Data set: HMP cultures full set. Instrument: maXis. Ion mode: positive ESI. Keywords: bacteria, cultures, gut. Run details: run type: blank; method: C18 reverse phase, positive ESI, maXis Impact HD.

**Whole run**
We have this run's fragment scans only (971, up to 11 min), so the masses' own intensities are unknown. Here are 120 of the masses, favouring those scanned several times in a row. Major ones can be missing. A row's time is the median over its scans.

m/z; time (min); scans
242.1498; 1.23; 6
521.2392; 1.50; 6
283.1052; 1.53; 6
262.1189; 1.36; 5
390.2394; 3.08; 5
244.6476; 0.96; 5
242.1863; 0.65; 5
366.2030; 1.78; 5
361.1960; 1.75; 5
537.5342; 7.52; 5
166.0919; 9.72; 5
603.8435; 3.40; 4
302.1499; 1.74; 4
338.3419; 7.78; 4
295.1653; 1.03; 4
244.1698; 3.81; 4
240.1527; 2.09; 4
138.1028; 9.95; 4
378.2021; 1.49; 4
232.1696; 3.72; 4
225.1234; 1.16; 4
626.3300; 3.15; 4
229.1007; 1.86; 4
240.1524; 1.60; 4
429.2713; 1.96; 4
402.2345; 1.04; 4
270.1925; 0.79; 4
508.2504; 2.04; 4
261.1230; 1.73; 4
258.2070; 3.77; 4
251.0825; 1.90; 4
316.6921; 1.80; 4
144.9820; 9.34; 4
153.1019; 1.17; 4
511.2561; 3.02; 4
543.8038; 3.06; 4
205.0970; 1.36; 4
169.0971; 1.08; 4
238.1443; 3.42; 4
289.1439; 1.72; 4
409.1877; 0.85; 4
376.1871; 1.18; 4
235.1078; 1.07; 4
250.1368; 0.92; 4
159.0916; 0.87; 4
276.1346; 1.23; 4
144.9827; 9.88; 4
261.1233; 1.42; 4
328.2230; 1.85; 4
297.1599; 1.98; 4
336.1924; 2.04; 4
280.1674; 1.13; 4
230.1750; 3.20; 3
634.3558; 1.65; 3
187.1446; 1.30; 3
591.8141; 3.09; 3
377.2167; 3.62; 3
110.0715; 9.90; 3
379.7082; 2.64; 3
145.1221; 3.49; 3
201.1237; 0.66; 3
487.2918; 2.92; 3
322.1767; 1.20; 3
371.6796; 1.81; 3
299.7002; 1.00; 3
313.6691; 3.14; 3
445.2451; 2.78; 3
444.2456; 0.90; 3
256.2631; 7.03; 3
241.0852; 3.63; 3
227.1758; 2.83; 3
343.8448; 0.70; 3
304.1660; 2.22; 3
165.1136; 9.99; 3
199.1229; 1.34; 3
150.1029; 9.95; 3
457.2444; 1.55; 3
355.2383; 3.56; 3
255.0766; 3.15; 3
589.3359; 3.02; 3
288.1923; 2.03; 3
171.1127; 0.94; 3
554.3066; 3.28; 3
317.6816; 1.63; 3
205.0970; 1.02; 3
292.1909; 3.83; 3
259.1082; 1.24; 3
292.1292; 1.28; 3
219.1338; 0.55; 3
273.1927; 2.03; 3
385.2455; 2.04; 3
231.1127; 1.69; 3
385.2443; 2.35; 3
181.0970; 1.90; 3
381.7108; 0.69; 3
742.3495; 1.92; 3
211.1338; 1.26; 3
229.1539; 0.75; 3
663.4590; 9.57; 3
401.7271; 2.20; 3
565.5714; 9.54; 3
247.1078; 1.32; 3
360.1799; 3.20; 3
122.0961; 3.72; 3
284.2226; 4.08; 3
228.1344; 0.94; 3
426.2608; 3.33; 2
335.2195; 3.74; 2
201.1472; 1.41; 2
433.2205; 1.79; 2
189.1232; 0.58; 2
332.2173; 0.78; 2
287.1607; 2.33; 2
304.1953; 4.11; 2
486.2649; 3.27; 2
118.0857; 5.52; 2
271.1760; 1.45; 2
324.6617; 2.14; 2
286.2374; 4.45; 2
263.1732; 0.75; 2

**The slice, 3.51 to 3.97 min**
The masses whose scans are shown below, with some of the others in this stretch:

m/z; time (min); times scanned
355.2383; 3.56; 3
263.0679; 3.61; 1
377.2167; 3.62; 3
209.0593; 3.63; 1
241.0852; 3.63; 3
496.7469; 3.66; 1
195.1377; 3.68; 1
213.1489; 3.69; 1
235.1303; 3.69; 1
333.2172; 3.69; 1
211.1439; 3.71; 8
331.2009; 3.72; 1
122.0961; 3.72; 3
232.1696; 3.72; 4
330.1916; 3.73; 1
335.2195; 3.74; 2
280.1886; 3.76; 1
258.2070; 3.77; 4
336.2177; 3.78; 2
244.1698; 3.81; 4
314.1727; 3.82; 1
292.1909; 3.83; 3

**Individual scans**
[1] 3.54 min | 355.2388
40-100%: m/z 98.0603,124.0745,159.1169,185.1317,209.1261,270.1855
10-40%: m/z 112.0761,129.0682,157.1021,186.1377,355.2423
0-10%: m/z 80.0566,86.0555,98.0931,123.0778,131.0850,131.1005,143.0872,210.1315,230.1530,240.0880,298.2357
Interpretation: Tentative composition C22H31N2O2+. Confidence 0.77.
Peak assignments:
  270.1855 C18H24NO+
  230.1530 C15H20NO+
  185.1317 C14H17+
  159.1169 C12H15+
  131.0850 C10H11+
  124.0745 C7H10NO+
  112.0761 C6H10NO+
  98.0603 C5H8NO+

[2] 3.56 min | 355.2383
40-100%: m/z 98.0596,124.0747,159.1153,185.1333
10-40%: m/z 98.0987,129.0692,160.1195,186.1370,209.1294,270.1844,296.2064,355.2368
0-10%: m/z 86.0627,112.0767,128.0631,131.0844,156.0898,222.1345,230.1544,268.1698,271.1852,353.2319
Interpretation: Tentative composition C22H31N2O2+. This scan alone may not settle the call.

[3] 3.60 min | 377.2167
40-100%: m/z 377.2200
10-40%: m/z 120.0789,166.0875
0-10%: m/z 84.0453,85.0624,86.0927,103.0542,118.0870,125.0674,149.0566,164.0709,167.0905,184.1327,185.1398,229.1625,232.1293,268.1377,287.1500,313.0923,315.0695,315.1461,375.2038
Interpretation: Fragments with one fitting formula: 103.0542 C8H7+.

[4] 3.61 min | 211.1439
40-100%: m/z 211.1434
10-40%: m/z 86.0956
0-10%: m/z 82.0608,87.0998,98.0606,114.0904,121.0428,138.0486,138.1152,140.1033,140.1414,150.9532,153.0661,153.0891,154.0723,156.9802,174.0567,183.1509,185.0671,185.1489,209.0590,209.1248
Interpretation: Tentatively Cyclo(proline-leucine), CC(C)CC1NC(=O)C2CCCN2C1=O or a related isomer (C11H18N2O2, [M+H]+). Confidence 0.58.
Peak assignments:
  211.1434 precursor
  153.0661 C7H9N2O2+
  114.0904 C6H12NO+
  98.0606 C5H8NO+
  86.0956 C5H12N+

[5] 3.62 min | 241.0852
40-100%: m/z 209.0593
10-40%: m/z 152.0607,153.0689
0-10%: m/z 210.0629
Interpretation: Ion formula C15H13O3+; adduct and structure open. This scan alone may not settle the call. Confidence 0.96.
Peak assignments:
  209.0593 C14H9O2+
  153.0689 C12H9+
  152.0607 C12H8+•

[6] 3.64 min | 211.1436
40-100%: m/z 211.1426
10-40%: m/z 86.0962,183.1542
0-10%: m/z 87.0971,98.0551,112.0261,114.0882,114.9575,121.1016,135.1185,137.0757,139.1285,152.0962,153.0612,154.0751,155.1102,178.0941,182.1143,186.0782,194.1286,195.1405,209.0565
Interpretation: Ion formula C11H19N2O2+; adduct and structure open.

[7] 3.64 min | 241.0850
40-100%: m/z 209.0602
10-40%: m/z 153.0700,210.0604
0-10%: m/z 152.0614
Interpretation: Likely formula C15H12O3 ([M+H]+, ion C15H13O3+). This scan alone may not settle the call. Confidence 0.89.
Peak assignments:
  209.0602 C14H9O2+
  153.0700 C12H9+
Possible structures for C15H12O3 [M+H]+ (probability):
  Methyl 2-benzoylbenzoate, COC(=O)c1ccccc1C(=O)c1ccccc1: 0.28
  other: 0.72

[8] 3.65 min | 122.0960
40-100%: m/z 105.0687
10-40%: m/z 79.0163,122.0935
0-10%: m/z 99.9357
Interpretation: Ion formula C8H12N+; adduct and structure open. Confidence 0.96.
Peak assignments:
  105.0687 C8H9+

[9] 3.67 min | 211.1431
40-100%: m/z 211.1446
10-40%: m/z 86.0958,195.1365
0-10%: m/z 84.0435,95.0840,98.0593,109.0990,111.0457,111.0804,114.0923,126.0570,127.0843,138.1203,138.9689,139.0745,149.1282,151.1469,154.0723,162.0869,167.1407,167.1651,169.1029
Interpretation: Ion formula C11H19N2O2+; adduct and structure open. This scan alone may not settle the call.

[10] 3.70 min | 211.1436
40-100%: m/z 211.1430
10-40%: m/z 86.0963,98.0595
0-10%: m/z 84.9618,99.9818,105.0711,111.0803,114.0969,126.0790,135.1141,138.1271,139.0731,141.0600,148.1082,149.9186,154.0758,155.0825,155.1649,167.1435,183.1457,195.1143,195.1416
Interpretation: Likely formula C11H18N2O2 ([M+H]+, ion C11H19N2O2+).

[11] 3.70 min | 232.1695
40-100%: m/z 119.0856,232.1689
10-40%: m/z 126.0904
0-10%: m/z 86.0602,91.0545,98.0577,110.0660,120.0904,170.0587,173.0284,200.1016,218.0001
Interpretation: Likely formula C15H21NO ([M+H]+, ion C15H22NO+). Confidence 0.93. Likely class: Benzene and substituted derivatives.
Peak assignments:
  232.1689 precursor
  126.0904 C7H12NO+
  119.0856 C9H11+
  91.0545 C7H7+
  86.0602 C4H8NO+

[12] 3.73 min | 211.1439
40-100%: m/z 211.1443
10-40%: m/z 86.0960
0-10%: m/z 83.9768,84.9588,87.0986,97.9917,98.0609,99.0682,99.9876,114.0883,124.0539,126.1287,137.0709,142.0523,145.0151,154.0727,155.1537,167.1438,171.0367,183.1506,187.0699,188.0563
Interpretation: Tentatively Cyclo(proline-leucine), CC(C)CC1NC(=O)C2CCCN2C1=O or a related isomer (C11H18N2O2, [M+H]+).

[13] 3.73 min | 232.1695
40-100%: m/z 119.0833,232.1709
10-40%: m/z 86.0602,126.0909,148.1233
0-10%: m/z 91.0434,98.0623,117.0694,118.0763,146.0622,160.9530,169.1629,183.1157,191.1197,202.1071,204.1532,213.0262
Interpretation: Fragments with one fitting formula: 117.0694 C9H9+, 86.0602 C4H8NO+.

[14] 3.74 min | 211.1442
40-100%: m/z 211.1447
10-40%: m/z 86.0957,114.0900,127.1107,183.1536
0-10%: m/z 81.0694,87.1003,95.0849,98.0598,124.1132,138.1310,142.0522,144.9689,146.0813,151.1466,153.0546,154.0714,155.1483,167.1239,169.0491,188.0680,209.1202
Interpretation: Tentatively Cyclo(proline-leucine), CC(C)CC1NC(=O)C2CCCN2C1=O or a related isomer (C11H18N2O2, [M+H]+).

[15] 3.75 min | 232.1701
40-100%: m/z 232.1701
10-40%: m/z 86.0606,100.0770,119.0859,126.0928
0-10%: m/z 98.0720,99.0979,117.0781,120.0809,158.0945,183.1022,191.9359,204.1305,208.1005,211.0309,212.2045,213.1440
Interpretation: Ion formula C15H22NO+; adduct and structure open. This scan alone may not settle the call.

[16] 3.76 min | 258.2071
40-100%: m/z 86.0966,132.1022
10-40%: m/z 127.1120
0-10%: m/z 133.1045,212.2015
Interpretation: Likely formula C14H27NO3 ([M+H]+, ion C14H28NO3+). Confidence 1.00.
Peak assignments:
  212.2015 C13H26NO+
  132.1022 C6H14NO2+
  127.1120 C8H15O+
  86.0966 C5H12N+
Possible structures for C14H27NO3 [M+H]+ (probability):
  Leu-C8:0, CCCCCCCC(=O)NC(CC(C)C)C(=O)O: 0.14
  3-methyl-2-(octanoylamino)pentanoic acid, CCCCCCCC(=O)NC(C(=O)O)C(C)CC (in silico): 0.06
  other: 0.80

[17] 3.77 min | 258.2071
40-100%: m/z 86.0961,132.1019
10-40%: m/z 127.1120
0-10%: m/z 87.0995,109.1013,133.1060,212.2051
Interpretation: Likely formula C14H27NO3 ([M+H]+, ion C14H28NO3+). Confidence 1.00. Likely class: Carboxylic acids and derivatives.
Peak assignments:
  132.1019 C6H14NO2+
  127.1120 C8H15O+
  109.1013 C8H13+
  86.0961 C5H12N+
Possible structures for C14H27NO3 [M+H]+ (probability):
  Leu-C8:0, CCCCCCCC(=O)NC(CC(C)C)C(=O)O: 0.14
  3-methyl-2-(octanoylamino)pentanoic acid, CCCCCCCC(=O)NC(C(=O)O)C(C)CC (in silico): 0.06
  other: 0.80

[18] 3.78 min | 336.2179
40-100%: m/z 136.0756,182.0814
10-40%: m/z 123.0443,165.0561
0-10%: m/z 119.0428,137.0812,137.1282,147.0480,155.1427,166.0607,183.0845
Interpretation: Tentative: C10:0 N-Acyl Tyrosine (C19H29NO4, [M+H]+), CCCCCCCCCC(=O)NC(Cc1ccc(O)cc1)C(=O)O, or a close isomer.
Peak assignments:
  182.0814 C9H12NO3+
  165.0561 C12H7N+•
  155.1427 C10H19O+
  136.0756 C8H10NO+
  123.0443 C7H7O2+

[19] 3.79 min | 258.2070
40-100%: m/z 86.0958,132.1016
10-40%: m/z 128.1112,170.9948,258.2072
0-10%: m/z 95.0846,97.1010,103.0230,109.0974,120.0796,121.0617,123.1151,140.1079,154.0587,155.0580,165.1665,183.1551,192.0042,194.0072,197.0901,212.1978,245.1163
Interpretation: Tentatively Leu-C8:0, CCCCCCCC(=O)NC(CC(C)C)C(=O)O or a related isomer (C14H27NO3, [M+H]+). Confidence 0.51.
Peak assignments:
  258.2072 precursor
  132.1016 C6H14NO2+
  97.1010 C7H13+
  95.0846 C7H11+
  86.0958 C5H12N+
Possible structures for C14H27NO3 [M+H]+ (probability):
  Leu-C8:0, CCCCCCCC(=O)NC(CC(C)C)C(=O)O: 0.25
  2-(6-methylheptanoylamino)hexanoic acid, CCCCC(NC(=O)CCCCC(C)C)C(=O)O: 0.10
  CCC(C)CCCC(=O)NC(CC(C)C)C(=O)O (in silico): 0.03
  3-methyl-2-(octanoylamino)pentanoic acid, CCCCCCCC(=O)NC(C(=O)O)C(C)CC (in silico): 0.03
  other: 0.59

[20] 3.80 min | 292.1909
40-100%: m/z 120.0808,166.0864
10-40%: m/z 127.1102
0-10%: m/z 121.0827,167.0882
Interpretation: [M+H]+, C17H25NO3, CCCCCCCC(=O)NC(Cc1ccccc1)C(=O)O, Phe-C8:0 [level 2].
Peak assignments:
  166.0864 C9H12NO2+

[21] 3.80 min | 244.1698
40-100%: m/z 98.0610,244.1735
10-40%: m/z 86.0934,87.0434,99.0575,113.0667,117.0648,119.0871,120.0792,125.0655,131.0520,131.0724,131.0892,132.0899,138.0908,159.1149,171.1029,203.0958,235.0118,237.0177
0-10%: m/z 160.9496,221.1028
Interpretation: Unassigned.

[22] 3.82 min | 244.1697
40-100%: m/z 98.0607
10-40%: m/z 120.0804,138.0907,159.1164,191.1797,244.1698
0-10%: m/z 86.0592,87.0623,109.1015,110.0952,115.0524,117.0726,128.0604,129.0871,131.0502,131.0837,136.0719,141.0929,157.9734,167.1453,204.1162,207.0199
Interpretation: Likely formula C16H21NO ([M+H]+, ion C16H22NO+). Confidence 0.76.
Peak assignments:
  244.1698 precursor
  159.1164 C12H15+
  138.0907 C8H12NO+
  110.0952 C7H12N+
  109.1015 C8H13+
  98.0607 C5H8NO+
  86.0592 C4H8NO+

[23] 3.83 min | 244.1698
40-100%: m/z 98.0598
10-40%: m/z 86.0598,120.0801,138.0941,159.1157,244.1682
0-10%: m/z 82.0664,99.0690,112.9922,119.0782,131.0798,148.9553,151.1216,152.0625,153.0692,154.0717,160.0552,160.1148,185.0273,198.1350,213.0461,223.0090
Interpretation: Ion formula C16H22NO+; adduct and structure open. Confidence 0.95.
Peak assignments:
  244.1682 precursor
  159.1157 C12H15+
  98.0598 C5H8NO+
  86.0598 C4H8NO+

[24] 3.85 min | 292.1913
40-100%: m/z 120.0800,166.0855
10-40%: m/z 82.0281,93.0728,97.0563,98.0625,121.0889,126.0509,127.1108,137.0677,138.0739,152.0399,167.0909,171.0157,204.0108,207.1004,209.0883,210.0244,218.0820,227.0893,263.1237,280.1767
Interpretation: Tentatively Phe-C8:0, CCCCCCCC(=O)NC(Cc1ccccc1)C(=O)O or a related isomer (C17H25NO3, [M+H]+). Confidence 0.68.
Peak assignments:
  207.1004 C12H15O3+
  166.0855 C9H12NO2+
  127.1108 C8H15O+
  121.0889 C8H11N+•
  82.0281 C4H4NO+
Possible structures for C17H25NO3 [M+H]+ (probability):
  Phe-C8:0, CCCCCCCC(=O)NC(Cc1ccccc1)C(=O)O: 0.32
  other: 0.68

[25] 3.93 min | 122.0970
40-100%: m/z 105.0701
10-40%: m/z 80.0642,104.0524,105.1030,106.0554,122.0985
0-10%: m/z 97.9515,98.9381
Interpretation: Ion formula C8H12N+; adduct and structure open. This scan alone may not settle the call. Confidence 0.98.
Peak assignments:
  105.0701 C8H9+

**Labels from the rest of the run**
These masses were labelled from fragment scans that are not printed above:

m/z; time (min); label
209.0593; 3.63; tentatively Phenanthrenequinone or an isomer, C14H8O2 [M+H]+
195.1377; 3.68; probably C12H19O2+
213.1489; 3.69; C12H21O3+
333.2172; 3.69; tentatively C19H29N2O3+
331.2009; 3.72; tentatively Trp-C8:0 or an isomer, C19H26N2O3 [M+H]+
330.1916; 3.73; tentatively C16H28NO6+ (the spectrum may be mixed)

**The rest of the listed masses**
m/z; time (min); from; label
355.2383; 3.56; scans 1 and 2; tentatively C22H31N2O2+
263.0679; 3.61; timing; probably [M+Na]+ of the molecule that gives 241.0852 (C15H12O3)
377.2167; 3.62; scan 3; no label
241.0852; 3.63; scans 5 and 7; probably C15H12O3 [M+H]+
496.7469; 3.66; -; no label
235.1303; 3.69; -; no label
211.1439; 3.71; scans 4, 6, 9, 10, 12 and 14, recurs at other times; tentatively Cyclo(proline-leucine) or an isomer, C11H18N2O2 [M+H]+ (perhaps background, or a peak's tail)
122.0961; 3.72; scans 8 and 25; C8H12N+
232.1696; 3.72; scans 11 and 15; probably C15H21NO [M+H]+
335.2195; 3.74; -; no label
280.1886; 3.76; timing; probably [M+Na]+ of the molecule that gives 258.2070 (tentatively Leu-C8:0 or an isomer)
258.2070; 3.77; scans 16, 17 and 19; tentatively Leu-C8:0 or an isomer, C14H27NO3 [M+H]+
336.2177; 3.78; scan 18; tentatively C10:0 N-Acyl Tyrosine or an isomer, C19H29NO4 [M+H]+
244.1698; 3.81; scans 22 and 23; probably C16H21NO [M+H]+
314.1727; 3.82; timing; probably [M+Na]+ of the molecule that gives 292.1909 (putatively Phe-C8:0)
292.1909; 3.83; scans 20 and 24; putatively Phe-C8:0, C17H25NO3 [M+H]+

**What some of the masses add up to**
- At 3.63 min, 2 masses probably come from one molecule, C15H12O3: 241.0852 [M+H]+ and 263.0679 [M+Na]+.
- At 3.77 min, 2 masses probably come from one molecule, tentatively Leu-C8:0 or an isomer (C14H27NO3): 258.2070 [M+H]+ and 280.1886 [M+Na]+.
- At 3.83 min, 2 masses probably come from one molecule, putatively Phe-C8:0 (C17H25NO3): 292.1909 [M+H]+ and 314.1727 [M+Na]+.